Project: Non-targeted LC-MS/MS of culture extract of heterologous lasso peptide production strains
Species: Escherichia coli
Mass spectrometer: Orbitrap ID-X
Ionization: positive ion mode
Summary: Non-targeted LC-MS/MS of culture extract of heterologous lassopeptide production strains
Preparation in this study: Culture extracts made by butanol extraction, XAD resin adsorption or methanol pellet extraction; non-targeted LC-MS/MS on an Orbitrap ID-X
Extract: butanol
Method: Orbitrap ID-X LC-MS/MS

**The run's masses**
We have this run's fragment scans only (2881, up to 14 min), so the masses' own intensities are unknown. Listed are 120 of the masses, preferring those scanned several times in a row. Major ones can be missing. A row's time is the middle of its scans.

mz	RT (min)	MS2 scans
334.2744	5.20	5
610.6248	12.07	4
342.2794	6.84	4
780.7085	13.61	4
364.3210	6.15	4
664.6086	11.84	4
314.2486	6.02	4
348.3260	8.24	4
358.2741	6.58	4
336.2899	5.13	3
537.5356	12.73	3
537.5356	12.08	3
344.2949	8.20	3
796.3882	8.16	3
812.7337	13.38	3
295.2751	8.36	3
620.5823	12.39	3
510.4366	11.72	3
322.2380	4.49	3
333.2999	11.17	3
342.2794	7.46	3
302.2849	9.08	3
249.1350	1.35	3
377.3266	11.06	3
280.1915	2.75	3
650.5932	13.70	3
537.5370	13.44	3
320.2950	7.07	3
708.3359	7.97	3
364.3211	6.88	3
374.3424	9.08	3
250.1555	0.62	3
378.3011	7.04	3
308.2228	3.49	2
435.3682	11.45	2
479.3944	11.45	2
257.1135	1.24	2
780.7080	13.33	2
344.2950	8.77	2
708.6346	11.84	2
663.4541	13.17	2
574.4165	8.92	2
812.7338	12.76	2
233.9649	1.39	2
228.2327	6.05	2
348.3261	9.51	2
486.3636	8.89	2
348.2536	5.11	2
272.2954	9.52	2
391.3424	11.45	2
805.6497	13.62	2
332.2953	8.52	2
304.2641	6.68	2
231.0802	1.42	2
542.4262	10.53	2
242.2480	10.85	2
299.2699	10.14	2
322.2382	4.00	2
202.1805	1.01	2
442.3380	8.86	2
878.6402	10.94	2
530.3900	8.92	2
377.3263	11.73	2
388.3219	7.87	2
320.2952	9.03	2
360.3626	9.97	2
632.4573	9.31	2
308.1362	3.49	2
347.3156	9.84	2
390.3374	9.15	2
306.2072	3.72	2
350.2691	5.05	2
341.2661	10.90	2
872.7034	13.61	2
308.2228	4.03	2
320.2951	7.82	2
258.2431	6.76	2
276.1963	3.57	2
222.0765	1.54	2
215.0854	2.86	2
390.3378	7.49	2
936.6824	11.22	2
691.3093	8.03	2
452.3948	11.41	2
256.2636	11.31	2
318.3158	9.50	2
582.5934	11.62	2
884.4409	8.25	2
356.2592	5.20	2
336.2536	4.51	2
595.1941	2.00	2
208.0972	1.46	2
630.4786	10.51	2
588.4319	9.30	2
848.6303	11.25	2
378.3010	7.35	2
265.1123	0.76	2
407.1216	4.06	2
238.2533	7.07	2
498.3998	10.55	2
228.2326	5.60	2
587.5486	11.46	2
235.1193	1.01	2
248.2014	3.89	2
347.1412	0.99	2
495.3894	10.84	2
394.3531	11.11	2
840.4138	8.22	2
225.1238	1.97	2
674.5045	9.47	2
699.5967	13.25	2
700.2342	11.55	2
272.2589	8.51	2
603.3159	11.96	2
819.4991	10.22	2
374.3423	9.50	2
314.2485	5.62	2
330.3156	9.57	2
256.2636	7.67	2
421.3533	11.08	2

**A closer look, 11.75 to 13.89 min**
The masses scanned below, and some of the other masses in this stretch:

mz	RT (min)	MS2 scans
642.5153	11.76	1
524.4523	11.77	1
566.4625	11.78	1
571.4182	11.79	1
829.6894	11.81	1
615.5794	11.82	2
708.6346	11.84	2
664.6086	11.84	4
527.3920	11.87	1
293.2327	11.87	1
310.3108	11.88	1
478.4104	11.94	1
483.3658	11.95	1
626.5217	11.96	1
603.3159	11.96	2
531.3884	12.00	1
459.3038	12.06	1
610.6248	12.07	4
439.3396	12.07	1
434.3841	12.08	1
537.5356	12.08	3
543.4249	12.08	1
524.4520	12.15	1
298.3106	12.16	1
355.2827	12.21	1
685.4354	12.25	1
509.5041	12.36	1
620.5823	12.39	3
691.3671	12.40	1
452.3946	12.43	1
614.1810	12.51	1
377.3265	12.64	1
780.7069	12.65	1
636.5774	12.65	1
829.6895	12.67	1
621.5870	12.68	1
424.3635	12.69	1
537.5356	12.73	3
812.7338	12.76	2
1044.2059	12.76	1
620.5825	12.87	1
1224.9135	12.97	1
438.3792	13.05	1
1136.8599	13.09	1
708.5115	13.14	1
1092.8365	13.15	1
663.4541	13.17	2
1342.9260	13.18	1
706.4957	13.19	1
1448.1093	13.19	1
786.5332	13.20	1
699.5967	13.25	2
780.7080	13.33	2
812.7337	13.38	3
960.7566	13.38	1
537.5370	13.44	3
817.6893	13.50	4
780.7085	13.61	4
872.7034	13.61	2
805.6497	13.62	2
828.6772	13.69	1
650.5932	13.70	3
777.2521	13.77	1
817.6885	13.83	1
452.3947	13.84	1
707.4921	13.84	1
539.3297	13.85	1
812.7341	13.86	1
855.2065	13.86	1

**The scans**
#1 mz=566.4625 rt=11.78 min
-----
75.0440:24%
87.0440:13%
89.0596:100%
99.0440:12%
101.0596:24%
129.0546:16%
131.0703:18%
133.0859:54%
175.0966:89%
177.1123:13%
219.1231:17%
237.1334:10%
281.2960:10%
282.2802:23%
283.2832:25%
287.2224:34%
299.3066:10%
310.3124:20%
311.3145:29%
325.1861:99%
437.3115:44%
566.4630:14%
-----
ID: C30H64NO8+; most likely C30H60O8 as [M+NH4]+. No structure assigned. Confidence 0.92.
Assigned peaks:
  566.4630 C30H64NO8+ precursor
  437.3115 C22H45O8+
  325.1861 C14H29O8+
  237.1334 C10H21O6+
  219.1231 C10H19O5+
  175.0966 C8H15O4+
  131.0703 C6H11O3+
  129.0546 C6H9O3+
  101.0596 C5H9O2+
  99.0440 C5H7O2+
  87.0440 C4H7O2+
  75.0440 C3H7O2+

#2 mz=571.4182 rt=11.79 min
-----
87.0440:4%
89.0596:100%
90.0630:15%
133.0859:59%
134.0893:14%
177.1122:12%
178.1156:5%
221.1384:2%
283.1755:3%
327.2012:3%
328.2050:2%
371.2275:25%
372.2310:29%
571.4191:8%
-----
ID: Appears at about the same time as scan 1, and together they fit one molecule, C30H60O8, as [M+NH4]+ there and [M+Na]+ here. That would make the ion C30H60NaO8+.

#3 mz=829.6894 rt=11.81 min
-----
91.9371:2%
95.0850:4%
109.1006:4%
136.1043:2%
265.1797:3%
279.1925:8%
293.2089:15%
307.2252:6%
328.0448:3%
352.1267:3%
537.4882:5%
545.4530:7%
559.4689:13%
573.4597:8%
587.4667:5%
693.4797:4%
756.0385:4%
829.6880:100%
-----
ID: Fragments with one fitting formula: 109.1006 C8H13+, 95.0850 C7H11+.

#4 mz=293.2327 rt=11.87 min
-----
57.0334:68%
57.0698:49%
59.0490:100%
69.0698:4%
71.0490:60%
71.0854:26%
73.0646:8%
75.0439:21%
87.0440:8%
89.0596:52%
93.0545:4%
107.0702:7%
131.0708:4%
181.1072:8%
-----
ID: C15H33O5+; most likely C15H32O5 as [M+H]+. No structure assigned. Confidence 1.00.
Assigned peaks:
  181.1072 C7H17O5+
  107.0702 C4H11O3+
  89.0596 C4H9O2+
  87.0440 C4H7O2+
  75.0439 C3H7O2+
  73.0646 C4H9O+
  71.0854 C5H11+
  71.0490 C4H7O+
  59.0490 C3H7O+
  57.0698 C4H9+
  57.0334 C3H5O+

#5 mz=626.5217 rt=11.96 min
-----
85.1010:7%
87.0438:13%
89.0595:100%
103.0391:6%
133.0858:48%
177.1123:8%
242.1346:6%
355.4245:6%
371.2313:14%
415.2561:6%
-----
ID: C33H72NO9+; most likely C33H68O9 as [M+NH4]+. No structure assigned. Confidence 0.93.
Assigned peaks:
  103.0391 C4H7O3+
  87.0438 C4H7O2+
  85.1010 C6H13+

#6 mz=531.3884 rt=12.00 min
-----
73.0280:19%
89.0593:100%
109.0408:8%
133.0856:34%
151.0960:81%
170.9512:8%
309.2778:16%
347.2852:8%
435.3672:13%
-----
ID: C27H56NaO8+; most likely C27H56O8 as [M+Na]+. No structure assigned. This ion alone may not settle the call. Confidence 0.92.
Assigned peaks:
  435.3672 C24H51O6+ (C3H5NaO2 lost)
  151.0960 C6H15O4+
  73.0280 C3H5O2+

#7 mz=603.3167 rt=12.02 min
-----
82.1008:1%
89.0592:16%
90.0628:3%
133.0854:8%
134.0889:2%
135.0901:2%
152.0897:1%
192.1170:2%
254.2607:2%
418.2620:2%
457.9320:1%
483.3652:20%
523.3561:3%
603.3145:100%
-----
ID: Fragments with one fitting formula: 133.0854 C6H13O3+, 89.0592 C4H9O2+.

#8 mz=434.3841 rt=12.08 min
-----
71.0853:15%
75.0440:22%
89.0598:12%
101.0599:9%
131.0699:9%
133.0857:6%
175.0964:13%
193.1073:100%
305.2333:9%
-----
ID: Ion formula probably C24H52NO5+. This ion alone may not settle the call. Confidence 0.75.
Assigned peaks:
  193.1073 C8H17O5+
  175.0964 C8H15O4+
  131.0699 C6H11O3+
  101.0599 C5H9O2+
  75.0440 C3H7O2+
  71.0853 C5H11+

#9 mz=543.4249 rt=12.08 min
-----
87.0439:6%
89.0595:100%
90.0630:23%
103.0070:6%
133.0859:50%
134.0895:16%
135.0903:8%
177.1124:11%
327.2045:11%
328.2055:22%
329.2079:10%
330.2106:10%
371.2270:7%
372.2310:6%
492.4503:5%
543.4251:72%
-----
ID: Fragments with one fitting formula: 133.0859 C6H13O3+, 89.0595 C4H9O2+, 87.0439 C4H7O2+. Tentative formulas, best first: C31H59O7+ 0.09.

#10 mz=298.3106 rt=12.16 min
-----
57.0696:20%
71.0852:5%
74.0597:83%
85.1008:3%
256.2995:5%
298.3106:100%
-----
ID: C19H40NO+; most likely C19H39NO as [M+H]+. No structure assigned. Confidence 0.97.
Possible structures for C19H39NO [M+H]+ (probability):
  18% N-hexadecyl-N-methylacetamide, CCCCCCCCCCCCCCCCN(C)C(C)=O
  82% none of these
Assigned peaks:
  298.3106 C19H40NO+ precursor
  256.2995 C17H38N+ (C2H2O lost)
  74.0597 C3H8NO+
  71.0852 C5H11+
  57.0696 C4H9+

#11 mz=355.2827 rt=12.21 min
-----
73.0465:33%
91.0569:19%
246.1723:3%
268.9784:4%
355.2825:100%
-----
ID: Likely siloxane background ion. A better scan would help confirm this. Confidence 0.93.

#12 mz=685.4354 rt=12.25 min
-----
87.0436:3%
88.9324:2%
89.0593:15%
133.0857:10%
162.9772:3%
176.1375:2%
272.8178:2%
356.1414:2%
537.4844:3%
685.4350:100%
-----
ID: Fragments with one fitting formula: 133.0857 C6H13O3+, 89.0593 C4H9O2+, 87.0436 C4H7O2+.

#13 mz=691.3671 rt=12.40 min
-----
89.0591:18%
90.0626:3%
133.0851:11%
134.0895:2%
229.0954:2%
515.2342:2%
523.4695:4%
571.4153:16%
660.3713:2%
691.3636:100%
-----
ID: Ion formula probably C35H56NaO12+.

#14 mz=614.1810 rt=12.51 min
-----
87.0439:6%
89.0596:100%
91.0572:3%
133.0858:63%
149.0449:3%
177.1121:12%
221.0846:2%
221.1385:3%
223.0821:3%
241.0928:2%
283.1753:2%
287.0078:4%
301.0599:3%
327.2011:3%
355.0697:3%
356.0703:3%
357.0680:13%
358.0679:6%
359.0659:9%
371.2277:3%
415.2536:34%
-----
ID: Fragments with one fitting formula: 133.0858 C6H13O3+, 89.0596 C4H9O2+, 87.0439 C4H7O2+.

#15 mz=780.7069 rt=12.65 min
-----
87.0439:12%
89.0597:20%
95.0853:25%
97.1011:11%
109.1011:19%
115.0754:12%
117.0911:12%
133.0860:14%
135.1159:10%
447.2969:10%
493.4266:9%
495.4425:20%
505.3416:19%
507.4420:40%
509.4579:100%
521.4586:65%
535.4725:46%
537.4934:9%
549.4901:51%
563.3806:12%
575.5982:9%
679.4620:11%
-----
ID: Lipid: TG 45:1 (C48H90O6, [M+NH4]+).
Assigned peaks:
  535.4725 C34H63O4+
  135.1159 C10H15+
  117.0911 C6H13O2+
  115.0754 C6H11O2+
  109.1011 C8H13+
  97.1011 C7H13+
  95.0853 C7H11+
  87.0439 C4H7O2+

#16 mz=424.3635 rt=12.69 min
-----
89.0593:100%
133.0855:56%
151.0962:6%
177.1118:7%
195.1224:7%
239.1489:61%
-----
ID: Likely Laureth-5, CCCCCCCCCCCCOCCOCCOCCOCCOCCO or a close isomer (C22H46O6, [M+NH4]+). Confidence 0.78.
Possible structures for C22H46O6 [M+NH4]+ (probability):
  24% Laureth-5, CCCCCCCCCCCCOCCOCCOCCOCCOCCO
  17% CCCCCCCCCCC(C)OCCOCCOCCOCCOCCO
  9% CCCCCCCCCC(CC)OCCOCCOCCOCCOCCO
  4% CCCCCCCC(CCCC)OCCOCCOCCOCCOCCO
  46% none of these
Assigned peaks:
  239.1489 C10H23O6+
  195.1224 C8H19O5+
  151.0962 C6H15O4+

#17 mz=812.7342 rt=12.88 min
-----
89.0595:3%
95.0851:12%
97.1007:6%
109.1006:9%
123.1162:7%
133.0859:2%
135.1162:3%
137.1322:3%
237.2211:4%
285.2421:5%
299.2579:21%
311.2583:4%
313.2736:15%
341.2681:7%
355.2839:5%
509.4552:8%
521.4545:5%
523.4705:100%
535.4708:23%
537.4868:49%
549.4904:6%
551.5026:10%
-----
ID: Ion formula probably C49H98NO7+.
Assigned peaks:
  551.5026 C35H67O4+
  537.4868 C34H65O4+
  523.4705 C33H63O4+
  509.4552 C32H61O4+
  355.2839 C21H39O4+
  341.2681 C20H37O4+
  313.2736 C19H37O3+
  311.2583 C19H35O3+
  299.2579 C18H35O3+
  285.2421 C17H33O3+
  123.1162 C9H15+
  109.1006 C8H13+
  97.1007 C7H13+
  95.0851 C7H11+

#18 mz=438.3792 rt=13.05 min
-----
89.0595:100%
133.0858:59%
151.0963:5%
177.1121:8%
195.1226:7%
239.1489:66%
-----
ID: C23H52NO6+; most likely C23H48O6 as [M+NH4]+. No structure assigned. Confidence 0.90.
Possible structures for C23H48O6 [M+NH4]+ (probability):
  13% 2-[2-[2-[2-(2-tridecoxyethoxy)ethoxy]ethoxy]ethoxy]ethanol, CCCCCCCCCCCCCOCCOCCOCCOCCOCCO
  8% CCCCCCCCCCCC(C)OCCOCCOCCOCCOCCO (in silico)
  3% CCCCCCCC(CCCCC)OCCOCCOCCOCCOCCO
  76% none of these
Assigned peaks:
  239.1489 C10H23O6+
  195.1226 C8H19O5+
  151.0963 C6H15O4+

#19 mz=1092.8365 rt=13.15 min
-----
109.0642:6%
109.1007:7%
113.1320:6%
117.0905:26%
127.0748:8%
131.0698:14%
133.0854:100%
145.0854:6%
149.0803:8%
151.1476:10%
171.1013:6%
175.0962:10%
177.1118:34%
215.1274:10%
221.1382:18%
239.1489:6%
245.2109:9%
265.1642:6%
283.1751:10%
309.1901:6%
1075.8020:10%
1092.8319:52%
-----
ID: Fragments with one fitting formula: 171.1013 C9H15O3+, 151.1476 C11H19+, 145.0854 C7H13O3+, 133.0854 C6H13O3+, 131.0698 C6H11O3+, 127.0748 C7H11O2+, 117.0905 C6H13O2+, 113.1320 C8H17+, 109.1007 C8H13+, 109.0642 C7H9O+.

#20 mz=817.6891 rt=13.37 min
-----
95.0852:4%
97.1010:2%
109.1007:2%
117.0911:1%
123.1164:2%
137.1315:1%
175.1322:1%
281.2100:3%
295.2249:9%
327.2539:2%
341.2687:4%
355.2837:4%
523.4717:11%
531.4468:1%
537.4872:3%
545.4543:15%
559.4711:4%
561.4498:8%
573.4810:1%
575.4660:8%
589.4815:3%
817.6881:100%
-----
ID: Fragments with one fitting formula: 123.1164 C9H15+, 117.0911 C6H13O2+, 109.1007 C8H13+, 97.1010 C7H13+, 95.0852 C7H11+.

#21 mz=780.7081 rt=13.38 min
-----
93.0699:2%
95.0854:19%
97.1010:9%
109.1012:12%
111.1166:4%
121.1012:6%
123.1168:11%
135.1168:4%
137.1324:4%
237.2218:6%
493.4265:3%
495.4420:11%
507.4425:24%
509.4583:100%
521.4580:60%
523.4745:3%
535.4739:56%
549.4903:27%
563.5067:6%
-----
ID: Level 3: TG 45:1 | C48H90O6 | [M+NH4]+. Only the total of carbons and double bonds is known.
Assigned peaks:
  237.2218 C16H29O+
  137.1324 C10H17+
  135.1168 C10H15+
  123.1168 C9H15+
  121.1012 C9H13+
  109.1012 C8H13+
  97.1010 C7H13+
  95.0854 C7H11+

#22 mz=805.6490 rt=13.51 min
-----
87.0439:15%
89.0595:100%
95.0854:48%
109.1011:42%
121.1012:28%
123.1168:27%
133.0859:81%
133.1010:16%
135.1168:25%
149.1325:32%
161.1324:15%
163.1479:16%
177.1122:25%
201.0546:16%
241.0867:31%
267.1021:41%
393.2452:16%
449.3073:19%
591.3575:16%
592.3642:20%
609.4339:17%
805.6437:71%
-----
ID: Fragments with one fitting formula: 163.1479 C12H19+, 161.1324 C12H17+, 149.1325 C11H17+, 135.1168 C10H15+, 133.1010 C10H13+, 133.0859 C6H13O3+, 123.1168 C9H15+, 121.1012 C9H13+, 109.1011 C8H13+, 95.0854 C7H11+, 89.0595 C4H9O2+, 87.0439 C4H7O2+.

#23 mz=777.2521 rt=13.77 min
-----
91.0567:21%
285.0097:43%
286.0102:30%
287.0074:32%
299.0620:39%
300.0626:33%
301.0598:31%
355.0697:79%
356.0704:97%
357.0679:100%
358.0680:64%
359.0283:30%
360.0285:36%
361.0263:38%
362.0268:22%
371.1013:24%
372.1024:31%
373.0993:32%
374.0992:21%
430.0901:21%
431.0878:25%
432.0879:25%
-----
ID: Unassigned.

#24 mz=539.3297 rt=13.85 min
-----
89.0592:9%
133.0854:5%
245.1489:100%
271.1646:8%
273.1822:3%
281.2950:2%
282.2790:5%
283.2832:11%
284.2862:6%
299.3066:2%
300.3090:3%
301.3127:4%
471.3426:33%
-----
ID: Fragments with one fitting formula: 133.0854 C6H13O3+, 89.0592 C4H9O2+.

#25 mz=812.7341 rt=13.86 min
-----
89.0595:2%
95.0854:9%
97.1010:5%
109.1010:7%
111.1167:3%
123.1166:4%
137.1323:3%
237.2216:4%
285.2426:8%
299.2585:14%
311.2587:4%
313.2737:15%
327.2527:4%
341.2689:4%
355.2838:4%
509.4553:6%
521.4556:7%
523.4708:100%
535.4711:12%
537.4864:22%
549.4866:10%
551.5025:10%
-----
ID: Ion formula probably C49H98NO7+.
Assigned peaks:
  551.5025 C35H67O4+
  537.4864 C34H65O4+
  523.4708 C33H63O4+
  509.4553 C32H61O4+
  355.2838 C21H39O4+
  341.2689 C20H37O4+
  313.2737 C19H37O3+
  299.2585 C18H35O3+
  285.2426 C17H33O3+
  123.1166 C9H15+
  109.1010 C8H13+
  97.1010 C7H13+
  95.0854 C7H11+

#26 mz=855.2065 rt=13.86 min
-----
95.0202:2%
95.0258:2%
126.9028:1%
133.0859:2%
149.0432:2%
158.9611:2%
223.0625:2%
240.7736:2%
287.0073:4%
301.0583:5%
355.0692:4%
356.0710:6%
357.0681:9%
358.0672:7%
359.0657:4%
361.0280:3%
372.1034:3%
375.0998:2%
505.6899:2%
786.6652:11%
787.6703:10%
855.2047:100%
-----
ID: Fragments with one fitting formula: 133.0859 C6H13O3+.

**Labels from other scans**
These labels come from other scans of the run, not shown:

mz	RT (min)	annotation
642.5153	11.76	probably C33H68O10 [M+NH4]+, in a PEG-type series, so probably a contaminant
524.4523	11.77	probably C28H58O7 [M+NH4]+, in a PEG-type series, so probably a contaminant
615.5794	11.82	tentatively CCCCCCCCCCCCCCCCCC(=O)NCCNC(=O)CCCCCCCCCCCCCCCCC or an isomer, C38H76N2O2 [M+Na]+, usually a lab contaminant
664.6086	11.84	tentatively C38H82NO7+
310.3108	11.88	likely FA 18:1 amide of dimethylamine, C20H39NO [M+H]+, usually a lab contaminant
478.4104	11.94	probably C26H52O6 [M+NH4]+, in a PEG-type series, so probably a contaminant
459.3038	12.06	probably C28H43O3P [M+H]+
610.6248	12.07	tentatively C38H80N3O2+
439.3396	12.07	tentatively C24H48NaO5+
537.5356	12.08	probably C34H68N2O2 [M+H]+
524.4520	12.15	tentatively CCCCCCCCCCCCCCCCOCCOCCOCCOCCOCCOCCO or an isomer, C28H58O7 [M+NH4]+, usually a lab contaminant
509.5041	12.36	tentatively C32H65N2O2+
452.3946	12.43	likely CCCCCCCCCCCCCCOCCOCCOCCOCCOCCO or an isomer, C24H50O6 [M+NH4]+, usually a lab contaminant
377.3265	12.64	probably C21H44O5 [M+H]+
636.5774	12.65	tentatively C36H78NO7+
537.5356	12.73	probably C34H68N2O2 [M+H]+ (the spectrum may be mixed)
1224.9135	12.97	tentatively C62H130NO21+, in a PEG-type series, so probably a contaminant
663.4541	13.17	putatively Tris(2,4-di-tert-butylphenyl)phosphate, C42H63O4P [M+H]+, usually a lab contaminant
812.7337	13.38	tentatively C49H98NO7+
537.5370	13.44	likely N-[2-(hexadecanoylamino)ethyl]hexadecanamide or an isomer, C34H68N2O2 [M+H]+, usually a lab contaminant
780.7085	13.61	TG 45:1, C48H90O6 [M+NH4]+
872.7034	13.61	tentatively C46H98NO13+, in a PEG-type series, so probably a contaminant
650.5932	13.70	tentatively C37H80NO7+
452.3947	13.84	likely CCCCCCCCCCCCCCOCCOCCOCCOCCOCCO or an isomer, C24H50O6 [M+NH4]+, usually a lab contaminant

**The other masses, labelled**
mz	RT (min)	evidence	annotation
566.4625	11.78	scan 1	probably C30H60O8 [M+NH4]+, in a PEG-type series, so probably a contaminant
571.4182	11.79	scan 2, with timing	probably [M+Na]+ of the molecule that gives 566.4625 (C30H60O8), in a PEG-type series, so probably a contaminant
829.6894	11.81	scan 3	no label
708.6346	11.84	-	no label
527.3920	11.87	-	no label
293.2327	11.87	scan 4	probably C15H32O5 [M+H]+
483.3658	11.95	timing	probably [M+Na]+ of the molecule that gives 478.4104 (C26H52O6), in a PEG-type series, so probably a contaminant
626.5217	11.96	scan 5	probably C33H68O9 [M+NH4]+
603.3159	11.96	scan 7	no label
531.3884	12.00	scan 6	probably C27H56O8 [M+Na]+
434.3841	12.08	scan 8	tentatively C24H52NO5+, in a PEG-type series, so probably a contaminant
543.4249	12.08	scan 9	no label
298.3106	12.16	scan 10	probably C19H39NO [M+H]+
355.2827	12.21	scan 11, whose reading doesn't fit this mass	no label
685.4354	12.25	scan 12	no label
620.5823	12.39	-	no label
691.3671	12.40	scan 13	tentatively C35H56NaO12+
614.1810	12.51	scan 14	no label
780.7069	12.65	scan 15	TG 45:1, C48H90O6 [M+NH4]+
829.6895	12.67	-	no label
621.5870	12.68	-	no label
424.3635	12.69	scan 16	likely Laureth-5 or an isomer, C22H46O6 [M+NH4]+, usually a lab contaminant
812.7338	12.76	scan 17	tentatively C49H98NO7+
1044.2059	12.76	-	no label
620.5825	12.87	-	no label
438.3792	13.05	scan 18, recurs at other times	probably C23H48O6 [M+NH4]+ (perhaps background, or a peak's tail)
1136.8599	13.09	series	probably an ethoxylated polymer, in a series 44.026 Da apart in neutral mass
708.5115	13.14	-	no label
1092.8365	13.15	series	probably an ethoxylated polymer, in a series 44.026 Da apart in neutral mass
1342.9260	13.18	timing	probably [2M+NH4]+ of the molecule that gives 663.4541 (putatively Tris(2,4-di-tert-butylphenyl)phosphate), usually a lab contaminant
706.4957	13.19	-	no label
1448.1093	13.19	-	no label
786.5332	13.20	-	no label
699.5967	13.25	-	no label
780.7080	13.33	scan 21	TG 45:1, C48H90O6 [M+NH4]+
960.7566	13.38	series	probably an ethoxylated polymer, in a series 44.026 Da apart in neutral mass
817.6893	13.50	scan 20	no label
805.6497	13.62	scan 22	no label
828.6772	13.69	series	probably an ethoxylated polymer, in a series 44.026 Da apart in neutral mass
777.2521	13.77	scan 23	no label
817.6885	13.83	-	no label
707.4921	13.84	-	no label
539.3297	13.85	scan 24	no label
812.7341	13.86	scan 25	tentatively C49H98NO7+
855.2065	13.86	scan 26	no label

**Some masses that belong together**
- At 11.78 min, 2 masses probably come from one molecule, C30H60O8, in a PEG-type series, so probably a contaminant: 566.4625 [M+NH4]+ and 571.4182 [M+Na]+.
- At 11.94 min, 2 masses probably come from one molecule, C26H52O6, in a PEG-type series, so probably a contaminant: 478.4104 [M+NH4]+ and 483.3658 [M+Na]+.
- At 13.17 min, 2 masses probably come from one molecule, putatively Tris(2,4-di-tert-butylphenyl)phosphate (C42H63O4P), usually a lab contaminant: 663.4541 [M+H]+ and 1342.9260 [2M+NH4]+.